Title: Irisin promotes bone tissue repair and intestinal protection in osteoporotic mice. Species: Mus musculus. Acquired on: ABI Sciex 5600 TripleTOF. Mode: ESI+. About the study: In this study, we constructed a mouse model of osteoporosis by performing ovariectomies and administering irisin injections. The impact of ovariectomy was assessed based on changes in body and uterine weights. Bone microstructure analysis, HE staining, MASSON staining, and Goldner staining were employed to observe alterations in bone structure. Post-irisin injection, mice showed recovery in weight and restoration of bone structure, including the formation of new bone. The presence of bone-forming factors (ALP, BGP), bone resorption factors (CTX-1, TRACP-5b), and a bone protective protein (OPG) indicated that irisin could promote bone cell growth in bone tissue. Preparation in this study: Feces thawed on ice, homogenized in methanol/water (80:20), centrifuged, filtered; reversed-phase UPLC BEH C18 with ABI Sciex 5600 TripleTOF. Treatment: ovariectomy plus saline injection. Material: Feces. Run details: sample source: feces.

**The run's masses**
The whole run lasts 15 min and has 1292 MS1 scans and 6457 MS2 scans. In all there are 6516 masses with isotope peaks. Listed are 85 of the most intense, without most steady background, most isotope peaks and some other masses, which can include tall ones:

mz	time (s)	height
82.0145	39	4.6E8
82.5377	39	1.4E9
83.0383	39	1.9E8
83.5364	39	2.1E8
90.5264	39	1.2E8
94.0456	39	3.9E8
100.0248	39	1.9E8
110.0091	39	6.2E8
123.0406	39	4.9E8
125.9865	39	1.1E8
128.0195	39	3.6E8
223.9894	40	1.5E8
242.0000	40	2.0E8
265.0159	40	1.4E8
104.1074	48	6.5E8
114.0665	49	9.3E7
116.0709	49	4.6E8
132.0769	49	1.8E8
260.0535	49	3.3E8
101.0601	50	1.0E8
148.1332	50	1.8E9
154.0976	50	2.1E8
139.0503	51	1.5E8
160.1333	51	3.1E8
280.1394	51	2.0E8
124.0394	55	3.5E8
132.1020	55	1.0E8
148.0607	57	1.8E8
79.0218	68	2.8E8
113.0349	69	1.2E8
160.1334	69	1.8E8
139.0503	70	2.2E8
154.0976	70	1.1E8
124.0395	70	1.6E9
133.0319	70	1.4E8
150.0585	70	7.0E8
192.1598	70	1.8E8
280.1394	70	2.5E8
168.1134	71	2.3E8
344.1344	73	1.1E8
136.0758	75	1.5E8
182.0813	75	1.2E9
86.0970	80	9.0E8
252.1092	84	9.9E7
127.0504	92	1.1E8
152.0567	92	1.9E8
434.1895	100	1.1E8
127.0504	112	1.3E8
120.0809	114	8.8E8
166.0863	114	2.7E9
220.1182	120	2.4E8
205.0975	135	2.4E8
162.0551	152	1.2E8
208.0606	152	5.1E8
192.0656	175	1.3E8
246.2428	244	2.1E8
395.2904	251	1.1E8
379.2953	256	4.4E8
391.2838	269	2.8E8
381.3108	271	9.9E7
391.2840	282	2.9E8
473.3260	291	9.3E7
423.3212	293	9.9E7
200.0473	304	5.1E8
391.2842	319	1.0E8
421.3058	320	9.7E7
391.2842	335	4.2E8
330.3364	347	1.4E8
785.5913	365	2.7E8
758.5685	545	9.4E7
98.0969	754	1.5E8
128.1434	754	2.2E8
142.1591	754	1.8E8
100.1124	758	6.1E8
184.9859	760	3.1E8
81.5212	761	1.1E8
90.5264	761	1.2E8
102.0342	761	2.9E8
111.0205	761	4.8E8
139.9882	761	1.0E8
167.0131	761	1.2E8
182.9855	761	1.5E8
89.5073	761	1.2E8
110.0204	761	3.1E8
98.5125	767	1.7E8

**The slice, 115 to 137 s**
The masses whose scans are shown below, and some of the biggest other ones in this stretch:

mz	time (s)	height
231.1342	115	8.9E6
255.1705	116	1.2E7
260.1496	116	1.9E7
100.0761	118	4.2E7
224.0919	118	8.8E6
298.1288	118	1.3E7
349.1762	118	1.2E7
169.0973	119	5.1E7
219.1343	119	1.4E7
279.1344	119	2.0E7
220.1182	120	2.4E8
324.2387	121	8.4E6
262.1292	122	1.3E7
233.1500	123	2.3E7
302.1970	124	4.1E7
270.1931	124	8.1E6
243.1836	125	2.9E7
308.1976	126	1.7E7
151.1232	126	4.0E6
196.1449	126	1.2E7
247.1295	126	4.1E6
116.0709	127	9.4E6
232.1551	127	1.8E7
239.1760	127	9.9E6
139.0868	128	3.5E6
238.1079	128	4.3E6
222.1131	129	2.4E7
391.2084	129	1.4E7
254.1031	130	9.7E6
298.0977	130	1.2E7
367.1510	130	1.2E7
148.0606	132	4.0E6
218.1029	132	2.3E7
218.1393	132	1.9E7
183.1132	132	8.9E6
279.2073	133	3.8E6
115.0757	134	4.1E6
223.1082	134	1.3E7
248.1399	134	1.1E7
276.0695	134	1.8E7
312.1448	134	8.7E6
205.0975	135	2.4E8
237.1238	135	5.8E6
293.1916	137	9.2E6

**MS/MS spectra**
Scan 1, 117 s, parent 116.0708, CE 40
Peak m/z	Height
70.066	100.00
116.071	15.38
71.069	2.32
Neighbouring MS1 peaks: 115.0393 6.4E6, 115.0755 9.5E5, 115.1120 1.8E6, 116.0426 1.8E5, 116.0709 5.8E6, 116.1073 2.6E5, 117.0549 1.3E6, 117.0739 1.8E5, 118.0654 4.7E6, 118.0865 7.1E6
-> The ion is C5H10NO2+. Possibly formed in the source.
Peak assignments:
  70.066: C4H8N+
  116.071: C5H10NO2+ precursor

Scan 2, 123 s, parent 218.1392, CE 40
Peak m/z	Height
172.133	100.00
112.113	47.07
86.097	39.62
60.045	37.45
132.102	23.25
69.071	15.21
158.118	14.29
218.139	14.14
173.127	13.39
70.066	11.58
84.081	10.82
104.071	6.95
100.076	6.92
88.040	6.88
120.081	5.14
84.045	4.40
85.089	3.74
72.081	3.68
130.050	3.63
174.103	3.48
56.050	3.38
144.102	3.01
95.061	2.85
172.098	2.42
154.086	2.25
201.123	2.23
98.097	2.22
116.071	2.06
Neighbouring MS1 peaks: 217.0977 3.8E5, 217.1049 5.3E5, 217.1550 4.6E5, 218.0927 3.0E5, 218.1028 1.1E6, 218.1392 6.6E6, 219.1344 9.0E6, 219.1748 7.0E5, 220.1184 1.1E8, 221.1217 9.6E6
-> The ion is C10H20NO4+.
Peak assignments:
  60.045: C2H6NO+
  69.071: C5H9+
  70.066: C4H8N+
  84.045: C4H6NO+
  84.081: C5H10N+
  86.097: C5H12N+
  88.040: C3H6NO2+
  100.076: C5H10NO+
  104.071: C4H10NO2+
  112.113: C7H14N+
  120.081: C8H10N+
  132.102: C6H14NO2+
  158.118: C8H16NO2+
  172.133: C9H18NO2+
  218.139: C10H20NO4+ precursor

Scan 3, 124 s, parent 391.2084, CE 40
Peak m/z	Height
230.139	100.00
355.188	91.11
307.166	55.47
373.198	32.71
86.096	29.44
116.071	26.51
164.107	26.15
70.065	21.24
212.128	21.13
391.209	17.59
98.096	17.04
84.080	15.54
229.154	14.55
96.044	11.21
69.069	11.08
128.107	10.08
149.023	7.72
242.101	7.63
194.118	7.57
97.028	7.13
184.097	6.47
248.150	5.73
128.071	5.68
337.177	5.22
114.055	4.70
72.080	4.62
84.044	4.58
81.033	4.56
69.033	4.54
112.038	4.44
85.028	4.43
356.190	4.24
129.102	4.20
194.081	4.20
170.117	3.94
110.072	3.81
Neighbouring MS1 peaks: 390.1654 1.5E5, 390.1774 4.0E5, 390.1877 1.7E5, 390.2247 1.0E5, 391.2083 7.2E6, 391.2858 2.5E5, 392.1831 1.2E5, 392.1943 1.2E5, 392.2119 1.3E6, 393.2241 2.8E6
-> Ion C17H31N2O8+, likely [M+H]+ of C17H30N2O8; structure open. Likely class: Carboxylic acids and derivatives.
Peak assignments:
  69.033: C4H5O+
  69.069: C5H9+
  70.065: C4H8N+
  72.080: C4H10N+
  81.033: C5H5O+
  84.044: C4H6NO+
  84.080: C5H10N+
  85.028: C4H5O2+
  114.055: C5H8NO2+
  116.071: C5H10NO2+
  128.071: C6H10NO2+
  128.107: C7H14NO+
  129.102: C6H13N2O+
  149.023: C8H5O3+
  164.107: C10H14NO+
  184.097: C9H14NO3+
  194.081: C10H12NO3+
  194.118: C11H16NO2+
  230.139: C11H20NO4+
  248.150: C11H22NO5+
  307.166: C16H23N2O4+
  337.177: C17H25N2O5+
  355.188: C17H27N2O6+
  373.198: C17H29N2O7+
  391.209: C17H31N2O8+ precursor
Chance of each structure for C17H30N2O8 [M+H]+:
  CC(C)CC(NCC(=O)C(O)C(O)C(O)CO)C(=O)N1CCCC1C(=O)O (in silico): 0.15
  none of these: 0.85

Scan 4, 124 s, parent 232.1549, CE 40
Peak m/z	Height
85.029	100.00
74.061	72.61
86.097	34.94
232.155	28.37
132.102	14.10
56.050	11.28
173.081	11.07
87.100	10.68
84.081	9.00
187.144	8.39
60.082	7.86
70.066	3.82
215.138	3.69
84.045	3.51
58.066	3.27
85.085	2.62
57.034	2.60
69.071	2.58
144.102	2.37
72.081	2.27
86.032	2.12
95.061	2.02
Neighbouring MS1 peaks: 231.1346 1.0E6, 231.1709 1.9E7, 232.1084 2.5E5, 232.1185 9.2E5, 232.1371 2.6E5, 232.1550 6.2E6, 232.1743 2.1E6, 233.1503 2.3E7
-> CAR 4:0, C11H21NO4, [M+H]+; acylcarnitine by its class-specific fragments.
Peak assignments:
  56.050: C3H6N+
  60.082: C3H10N+
  74.061: C3H8NO+
  84.081: C5H10N+
  85.029: C4H5O2+
  86.097: C5H12N+
  132.102: C6H14NO2+
  173.081: C8H13O4+
  232.155: C11H22NO4+ precursor

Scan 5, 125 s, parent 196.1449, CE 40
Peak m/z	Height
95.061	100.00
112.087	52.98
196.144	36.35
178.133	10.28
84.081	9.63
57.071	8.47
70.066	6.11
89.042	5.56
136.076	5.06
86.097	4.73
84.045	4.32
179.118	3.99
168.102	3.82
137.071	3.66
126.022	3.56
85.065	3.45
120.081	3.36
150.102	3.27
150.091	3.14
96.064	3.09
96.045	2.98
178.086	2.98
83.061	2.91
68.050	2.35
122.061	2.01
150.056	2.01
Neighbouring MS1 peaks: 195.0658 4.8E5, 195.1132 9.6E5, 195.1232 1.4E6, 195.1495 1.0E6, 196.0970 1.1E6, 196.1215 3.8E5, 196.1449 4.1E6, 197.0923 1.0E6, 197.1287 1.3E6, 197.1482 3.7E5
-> The ion is C10H18N3O+.
Peak assignments:
  57.071: C4H9+
  70.066: C4H8N+
  84.045: C4H6NO+
  84.081: C5H10N+
  86.097: C5H12N+
  95.061: C5H7N2+
  112.087: C5H10N3+
  136.076: C8H10NO+
  196.144: C10H18N3O+ precursor

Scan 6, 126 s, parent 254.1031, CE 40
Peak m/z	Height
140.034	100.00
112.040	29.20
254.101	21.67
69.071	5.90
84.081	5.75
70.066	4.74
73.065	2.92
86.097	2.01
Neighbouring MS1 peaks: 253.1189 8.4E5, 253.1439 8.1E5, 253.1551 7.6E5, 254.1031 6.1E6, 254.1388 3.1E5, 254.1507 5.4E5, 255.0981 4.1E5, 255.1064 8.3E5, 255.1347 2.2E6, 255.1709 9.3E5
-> Ion C12H16NO5+, likely [M+H]+ of C12H15NO5; structure open.
Peak assignments:
  69.071: C5H9+
  70.066: C4H8N+
  84.081: C5H10N+
  112.040: C5H6NO2+
  140.034: C6H6NO3+
  254.101: C12H16NO5+ precursor

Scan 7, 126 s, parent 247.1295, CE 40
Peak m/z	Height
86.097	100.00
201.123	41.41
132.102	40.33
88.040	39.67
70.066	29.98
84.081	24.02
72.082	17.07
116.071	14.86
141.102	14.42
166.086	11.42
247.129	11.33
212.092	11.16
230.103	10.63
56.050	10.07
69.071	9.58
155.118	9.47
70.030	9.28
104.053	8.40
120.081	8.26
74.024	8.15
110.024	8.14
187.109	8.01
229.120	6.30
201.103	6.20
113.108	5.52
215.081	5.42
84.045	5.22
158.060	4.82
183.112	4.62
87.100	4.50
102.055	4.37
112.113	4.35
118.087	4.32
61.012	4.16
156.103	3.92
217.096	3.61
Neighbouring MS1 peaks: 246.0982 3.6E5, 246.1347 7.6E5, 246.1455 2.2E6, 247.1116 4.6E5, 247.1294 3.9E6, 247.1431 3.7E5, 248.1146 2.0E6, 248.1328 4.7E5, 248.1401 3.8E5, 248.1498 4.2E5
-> [M+H]+ of C10H18N2O5. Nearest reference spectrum aspartylleucine, CC(C)CC(NC(=O)C(N)CC(=O)O)C(=O)O; the fit is partial, so an isomer is as likely.
Peak assignments:
  56.050: C3H6N+
  69.071: C5H9+
  70.030: C3H4NO+
  70.066: C4H8N+
  72.082: C4H10N+
  84.045: C4H6NO+
  84.081: C5H10N+
  86.097: C5H12N+
  88.040: C3H6NO2+
  110.024: C5H4NO2+
  113.108: C6H13N2+
  116.071: C5H10NO2+
  120.081: C8H10N+
  132.102: C6H14NO2+
  141.102: C7H13N2O+
  155.118: C8H15N2O+
  156.103: C8H14NO2+
  166.086: C9H12NO2+
  187.109: C8H15N2O3+
  201.123: C9H17N2O3+
  229.120: C10H17N2O4+
  247.129: C10H19N2O5+ precursor

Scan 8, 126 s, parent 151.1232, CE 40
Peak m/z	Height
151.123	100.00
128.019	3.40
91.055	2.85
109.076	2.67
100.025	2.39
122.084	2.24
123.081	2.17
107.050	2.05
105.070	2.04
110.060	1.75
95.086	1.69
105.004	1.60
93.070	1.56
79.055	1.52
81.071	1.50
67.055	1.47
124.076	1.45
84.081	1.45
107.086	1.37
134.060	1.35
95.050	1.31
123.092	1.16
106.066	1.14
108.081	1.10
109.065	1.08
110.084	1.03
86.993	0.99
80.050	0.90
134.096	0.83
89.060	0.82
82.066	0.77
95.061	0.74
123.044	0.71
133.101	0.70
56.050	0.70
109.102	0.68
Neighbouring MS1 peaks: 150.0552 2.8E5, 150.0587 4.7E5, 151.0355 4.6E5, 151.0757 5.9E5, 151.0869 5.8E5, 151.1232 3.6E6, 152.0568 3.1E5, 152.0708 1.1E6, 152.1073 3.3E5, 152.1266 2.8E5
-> Ion formula probably C9H15N2+.
Peak assignments:
  56.050: C3H6N+
  67.055: C5H7+
  79.055: C6H7+
  80.050: C5H6N+
  81.071: C6H9+
  82.066: C5H8N+
  84.081: C5H10N+
  91.055: C7H7+
  93.070: C7H9+
  95.061: C5H7N2+
  95.086: C7H11+
  105.070: C8H9+
  106.066: C7H8N+
  107.086: C8H11+
  108.081: C7H10N+
  109.076: C6H9N2+
  109.102: C8H13+
  122.084: C7H10N2+•
  123.092: C7H11N2+
  134.096: C9H12N+
  151.123: C9H15N2+ precursor

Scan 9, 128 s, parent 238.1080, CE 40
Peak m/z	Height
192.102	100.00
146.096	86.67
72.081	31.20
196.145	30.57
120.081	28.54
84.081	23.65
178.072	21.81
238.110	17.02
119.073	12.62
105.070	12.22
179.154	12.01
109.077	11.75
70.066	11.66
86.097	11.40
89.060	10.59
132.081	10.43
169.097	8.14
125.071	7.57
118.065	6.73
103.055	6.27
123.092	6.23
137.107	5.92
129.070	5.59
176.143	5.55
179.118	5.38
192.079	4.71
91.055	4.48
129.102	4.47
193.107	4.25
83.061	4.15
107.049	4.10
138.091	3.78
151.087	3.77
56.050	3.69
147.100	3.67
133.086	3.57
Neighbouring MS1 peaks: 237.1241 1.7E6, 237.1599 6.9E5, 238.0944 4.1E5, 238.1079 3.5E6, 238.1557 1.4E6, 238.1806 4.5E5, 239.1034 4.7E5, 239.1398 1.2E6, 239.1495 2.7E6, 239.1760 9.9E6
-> [M+H]+ of C12H15NO4; a weak lead is 2-[(2-methoxyacetyl)amino]-3-phenylpropanoic acid, COCC(=O)NC(Cc1ccccc1)C(=O)O or something close to it. A better scan would help confirm this. The spectrum may be mixed.
Peak assignments:
  70.066: C4H8N+
  72.081: C4H10N+
  84.081: C5H10N+
  86.097: C5H12N+
  89.060: C4H9O2+
  91.055: C7H7+
  103.055: C8H7+
  105.070: C8H9+
  107.049: C7H7O+
  118.065: C8H8N+
  119.073: C8H9N+•
  120.081: C8H10N+
  129.070: C10H9+
  132.081: C9H10N+
  146.096: C10H12N+
  192.102: C11H14NO2+
  238.110: C12H16NO4+ precursor
Chance of each structure for C12H15NO4 [M+H]+:
  2-[(2-methoxyacetyl)amino]-3-phenylpropanoic acid, COCC(=O)NC(Cc1ccccc1)C(=O)O: 0.30
  N-lactoyl-phenylalanine, CC(O)C(=O)NC(Cc1ccccc1)C(=O)O: 0.04
  none of these: 0.66

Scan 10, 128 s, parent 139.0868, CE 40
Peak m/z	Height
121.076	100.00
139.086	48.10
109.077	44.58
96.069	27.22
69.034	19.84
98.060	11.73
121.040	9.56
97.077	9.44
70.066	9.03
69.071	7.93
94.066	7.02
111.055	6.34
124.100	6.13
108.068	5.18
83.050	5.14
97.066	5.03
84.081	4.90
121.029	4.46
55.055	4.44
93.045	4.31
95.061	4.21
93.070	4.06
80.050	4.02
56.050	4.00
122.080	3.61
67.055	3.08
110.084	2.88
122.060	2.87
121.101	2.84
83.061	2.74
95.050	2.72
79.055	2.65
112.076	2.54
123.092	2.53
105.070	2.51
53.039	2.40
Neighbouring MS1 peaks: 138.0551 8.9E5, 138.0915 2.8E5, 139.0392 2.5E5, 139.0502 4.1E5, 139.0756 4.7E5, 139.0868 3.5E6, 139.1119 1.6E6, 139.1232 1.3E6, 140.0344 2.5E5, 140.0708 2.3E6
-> Ion C7H11N2O+, likely [M+H]+ of C7H10N2O; structure open.
Peak assignments:
  55.055: C4H7+
  56.050: C3H6N+
  69.034: C4H5O+
  69.071: C5H9+
  70.066: C4H8N+
  80.050: C5H6N+
  83.050: C5H7O+
  84.081: C5H10N+
  93.045: C5H5N2+
  94.066: C6H8N+
  95.061: C5H7N2+
  97.066: C6H9O+
  97.077: C5H9N2+
  98.060: C5H8NO+
  109.077: C6H9N2+
  111.055: C5H7N2O+
  121.076: C7H9N2+
  139.086: C7H11N2O+ precursor
Chance of each structure for C7H10N2O [M+H]+:
  2-(2-methylpyrimidin-4-yl)ethanol, Cc1nccc(CCO)n1: 0.06
  2-(3-methylpyrazin-2-yl)ethanol, Cc1nccnc1CCO: 0.04
  none of these: 0.90

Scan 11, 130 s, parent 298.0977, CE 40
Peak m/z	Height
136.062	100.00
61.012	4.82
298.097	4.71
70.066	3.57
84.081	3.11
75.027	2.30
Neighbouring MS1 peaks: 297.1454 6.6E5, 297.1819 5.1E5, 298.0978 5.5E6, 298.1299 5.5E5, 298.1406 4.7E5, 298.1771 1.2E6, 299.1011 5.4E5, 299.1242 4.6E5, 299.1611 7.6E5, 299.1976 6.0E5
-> [M+H]+, C11H15N5O3S, CSCC1OC(n2cnc3c(N)ncnc32)C(O)C1O, 5'-methylthioadenosine [level 2].
Peak assignments:
  61.012: C2H5S+
  75.027: C3H7S+
  136.062: C5H6N5+ protonated adenine
  298.097: C11H16N5O3S+ precursor

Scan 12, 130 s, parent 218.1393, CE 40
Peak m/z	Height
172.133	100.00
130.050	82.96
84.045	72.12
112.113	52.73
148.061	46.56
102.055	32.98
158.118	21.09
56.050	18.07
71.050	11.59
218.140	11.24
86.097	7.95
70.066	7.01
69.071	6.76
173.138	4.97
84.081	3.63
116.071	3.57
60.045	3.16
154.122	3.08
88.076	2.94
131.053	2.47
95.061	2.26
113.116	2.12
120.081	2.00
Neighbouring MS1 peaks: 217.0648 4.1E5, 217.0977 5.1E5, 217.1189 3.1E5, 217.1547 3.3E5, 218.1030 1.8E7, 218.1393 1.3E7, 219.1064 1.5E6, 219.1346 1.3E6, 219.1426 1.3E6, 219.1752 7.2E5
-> The ion is C10H20NO4+.
Peak assignments:
  56.050: C3H6N+
  69.071: C5H9+
  70.066: C4H8N+
  71.050: C4H7O+
  84.045: C4H6NO+
  86.097: C5H12N+
  102.055: C4H8NO2+
  112.113: C7H14N+
  130.050: C5H8NO3+
  148.061: C5H10NO4+
  158.118: C8H16NO2+
  172.133: C9H18NO2+
  218.140: C10H20NO4+ precursor

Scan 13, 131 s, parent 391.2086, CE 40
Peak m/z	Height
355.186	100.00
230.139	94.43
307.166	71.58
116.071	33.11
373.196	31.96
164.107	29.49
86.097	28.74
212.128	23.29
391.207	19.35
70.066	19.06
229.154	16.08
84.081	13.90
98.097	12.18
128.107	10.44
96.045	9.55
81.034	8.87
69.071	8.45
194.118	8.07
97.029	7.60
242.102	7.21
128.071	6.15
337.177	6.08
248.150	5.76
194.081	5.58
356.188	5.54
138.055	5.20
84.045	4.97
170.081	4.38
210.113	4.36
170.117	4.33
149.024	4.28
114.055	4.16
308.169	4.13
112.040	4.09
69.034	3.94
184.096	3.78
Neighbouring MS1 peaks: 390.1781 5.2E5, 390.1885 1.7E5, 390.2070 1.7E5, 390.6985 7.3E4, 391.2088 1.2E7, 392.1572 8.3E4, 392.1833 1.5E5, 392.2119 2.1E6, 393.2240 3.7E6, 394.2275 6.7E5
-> Ion C17H31N2O8+, likely [M+H]+ of C17H30N2O8; structure open.
Peak assignments:
  69.071: C5H9+
  70.066: C4H8N+
  81.034: C5H5O+
  84.045: C4H6NO+
  84.081: C5H10N+
  86.097: C5H12N+
  96.045: C5H6NO+
  97.029: C5H5O2+
  98.097: C6H12N+
  112.040: C5H6NO2+
  114.055: C5H8NO2+
  116.071: C5H10NO2+
  128.071: C6H10NO2+
  128.107: C7H14NO+
  138.055: C7H8NO2+
  149.024: C8H5O3+
  164.107: C10H14NO+
  170.081: C8H12NO3+
  194.081: C10H12NO3+
  194.118: C11H16NO2+
  210.113: C11H16NO3+
  230.139: C11H20NO4+
  248.150: C11H22NO5+
  307.166: C16H23N2O4+
  337.177: C17H25N2O5+
  391.207: C17H31N2O8+ precursor
Chance of each structure for C17H30N2O8 [M+H]+:
  CC(C)CC(NCC(=O)C(O)C(O)C(O)CO)C(=O)N1CCCC1C(=O)O (in silico): 0.15
  none of these: 0.85

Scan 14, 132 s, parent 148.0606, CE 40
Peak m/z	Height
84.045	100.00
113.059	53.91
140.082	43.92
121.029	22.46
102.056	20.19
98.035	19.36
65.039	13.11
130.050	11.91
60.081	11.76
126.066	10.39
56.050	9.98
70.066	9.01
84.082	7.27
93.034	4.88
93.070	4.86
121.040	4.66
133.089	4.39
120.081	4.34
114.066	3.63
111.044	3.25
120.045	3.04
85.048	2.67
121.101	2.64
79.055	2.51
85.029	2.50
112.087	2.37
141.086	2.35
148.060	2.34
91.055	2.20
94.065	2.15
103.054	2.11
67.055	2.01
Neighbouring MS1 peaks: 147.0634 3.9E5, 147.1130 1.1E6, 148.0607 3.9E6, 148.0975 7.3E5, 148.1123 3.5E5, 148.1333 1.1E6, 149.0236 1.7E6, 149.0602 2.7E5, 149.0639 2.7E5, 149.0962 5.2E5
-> The ion is C5H10NO4+. Possibly formed in the source.

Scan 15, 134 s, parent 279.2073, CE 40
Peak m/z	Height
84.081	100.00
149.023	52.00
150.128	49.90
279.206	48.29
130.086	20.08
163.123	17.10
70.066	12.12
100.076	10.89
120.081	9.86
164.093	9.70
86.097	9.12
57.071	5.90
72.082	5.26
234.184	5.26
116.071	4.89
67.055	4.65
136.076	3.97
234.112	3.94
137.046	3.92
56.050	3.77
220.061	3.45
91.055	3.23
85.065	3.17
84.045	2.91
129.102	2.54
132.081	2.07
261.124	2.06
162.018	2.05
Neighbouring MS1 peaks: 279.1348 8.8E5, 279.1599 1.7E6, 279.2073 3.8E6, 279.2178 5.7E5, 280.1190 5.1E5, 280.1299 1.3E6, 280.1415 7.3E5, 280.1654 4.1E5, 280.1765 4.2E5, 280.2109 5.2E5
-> Ion formula probably C16H27N2O2+. Likely class: Carboxylic acids and derivatives. The spectrum may be mixed.
Peak assignments:
  57.071: C4H9+
  67.055: C5H7+
  70.066: C4H8N+
  72.082: C4H10N+
  84.081: C5H10N+
  86.097: C5H12N+
  100.076: C5H10NO+
  116.071: C5H10NO2+
  120.081: C8H10N+
  130.086: C6H12NO2+
  150.128: C10H16N+
  163.123: C10H15N2+
  279.206: C16H27N2O2+ precursor

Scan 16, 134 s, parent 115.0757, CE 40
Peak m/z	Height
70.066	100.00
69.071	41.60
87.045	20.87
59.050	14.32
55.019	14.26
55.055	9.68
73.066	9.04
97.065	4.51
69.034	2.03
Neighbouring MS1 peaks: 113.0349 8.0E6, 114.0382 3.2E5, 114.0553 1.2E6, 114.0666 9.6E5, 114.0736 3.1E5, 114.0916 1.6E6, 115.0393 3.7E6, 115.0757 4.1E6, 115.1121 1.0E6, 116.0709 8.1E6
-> Precursor loses CH2O2 to 69.071. Low-mass fragments fit 87.045 C4H7O2+, 73.066 C4H9O+, 70.066 C4H8N+, 69.071 C5H9+, 59.050 C3H7O+, 55.055 C4H7+, 55.019 C3H3O+. The spectrum may be mixed.

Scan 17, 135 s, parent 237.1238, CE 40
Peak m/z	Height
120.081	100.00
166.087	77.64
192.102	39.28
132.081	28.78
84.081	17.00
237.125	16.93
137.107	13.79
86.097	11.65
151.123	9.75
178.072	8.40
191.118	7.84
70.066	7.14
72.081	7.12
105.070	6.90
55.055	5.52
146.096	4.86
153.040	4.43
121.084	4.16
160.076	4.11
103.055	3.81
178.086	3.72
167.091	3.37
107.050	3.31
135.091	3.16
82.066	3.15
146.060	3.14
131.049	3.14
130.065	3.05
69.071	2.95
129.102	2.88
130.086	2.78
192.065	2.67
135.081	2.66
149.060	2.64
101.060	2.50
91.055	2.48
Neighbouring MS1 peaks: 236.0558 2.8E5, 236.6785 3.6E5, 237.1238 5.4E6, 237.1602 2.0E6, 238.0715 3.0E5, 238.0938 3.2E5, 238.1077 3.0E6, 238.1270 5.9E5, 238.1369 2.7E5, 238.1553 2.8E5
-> Ion C12H17N2O3+, likely [M+H]+ of C12H16N2O3; structure open. A better scan would help confirm this.
Peak assignments:
  55.055: C4H7+
  70.066: C4H8N+
  72.081: C4H10N+
  84.081: C5H10N+
  86.097: C5H12N+
  105.070: C8H9+
  120.081: C8H10N+
  132.081: C9H10N+
  137.107: C8H13N2+
  146.096: C10H12N+
  151.123: C9H15N2+
  160.076: C10H10NO+
  166.087: C9H12NO2+
  191.118: C11H15N2O+
  192.102: C11H14NO2+
  237.125: C12H17N2O3+ precursor
Chance of each structure for C12H16N2O3 [M+H]+:
  Ala-phe, CC(N)C(=O)NC(Cc1ccccc1)C(=O)O: 0.23
  beta-Ala-Phe, NCCC(=O)NC(Cc1ccccc1)C(=O)O: 0.05
  none of these: 0.72

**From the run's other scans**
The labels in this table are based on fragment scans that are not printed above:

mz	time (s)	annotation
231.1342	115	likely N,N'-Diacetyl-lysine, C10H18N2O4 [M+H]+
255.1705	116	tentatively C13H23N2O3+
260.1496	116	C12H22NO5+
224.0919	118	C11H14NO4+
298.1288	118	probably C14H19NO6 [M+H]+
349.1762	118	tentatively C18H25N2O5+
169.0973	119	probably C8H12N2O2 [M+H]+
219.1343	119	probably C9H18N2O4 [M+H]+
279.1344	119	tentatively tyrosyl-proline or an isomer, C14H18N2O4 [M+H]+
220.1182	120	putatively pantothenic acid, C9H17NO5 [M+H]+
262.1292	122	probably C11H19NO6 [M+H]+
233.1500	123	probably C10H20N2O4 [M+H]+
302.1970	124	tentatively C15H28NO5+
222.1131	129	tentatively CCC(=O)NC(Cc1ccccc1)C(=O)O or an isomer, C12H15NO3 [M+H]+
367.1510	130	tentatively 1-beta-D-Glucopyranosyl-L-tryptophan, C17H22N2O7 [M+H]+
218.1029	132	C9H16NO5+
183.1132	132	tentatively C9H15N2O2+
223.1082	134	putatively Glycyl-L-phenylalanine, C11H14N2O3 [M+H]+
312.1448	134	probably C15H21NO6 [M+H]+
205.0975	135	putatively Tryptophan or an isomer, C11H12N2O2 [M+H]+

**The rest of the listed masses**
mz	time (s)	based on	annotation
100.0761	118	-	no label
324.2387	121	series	likely a PEG-type polymer or detergent, in a series with steps of C2H4O
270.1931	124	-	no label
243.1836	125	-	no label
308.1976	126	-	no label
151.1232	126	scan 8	tentatively C9H15N2+
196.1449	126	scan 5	C10H18N3O+
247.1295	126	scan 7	tentatively aspartylleucine or an isomer, C10H18N2O5 [M+H]+
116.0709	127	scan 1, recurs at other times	C5H10NO2+ (perhaps background, or a peak's tail)
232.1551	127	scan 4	CAR 4:0, C11H21NO4 [M+H]+
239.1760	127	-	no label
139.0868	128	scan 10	probably C7H10N2O [M+H]+
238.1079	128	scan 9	tentatively 2-[(2-methoxyacetyl)amino]-3-phenylpropanoic acid or an isomer, C12H15NO4 [M+H]+ (the spectrum may be mixed)
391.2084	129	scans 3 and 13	probably C17H30N2O8 [M+H]+
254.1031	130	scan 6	probably C12H15NO5 [M+H]+
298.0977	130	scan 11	putatively 5'-methylthioadenosine, C11H15N5O3S [M+H]+
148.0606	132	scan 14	probably C5H10NO4+
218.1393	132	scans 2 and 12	C10H20NO4+
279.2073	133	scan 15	tentatively C16H27N2O2+ (the spectrum may be mixed)
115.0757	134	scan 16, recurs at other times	no label (perhaps background, or a peak's tail)
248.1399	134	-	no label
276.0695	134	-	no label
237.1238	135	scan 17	probably C12H16N2O3 [M+H]+
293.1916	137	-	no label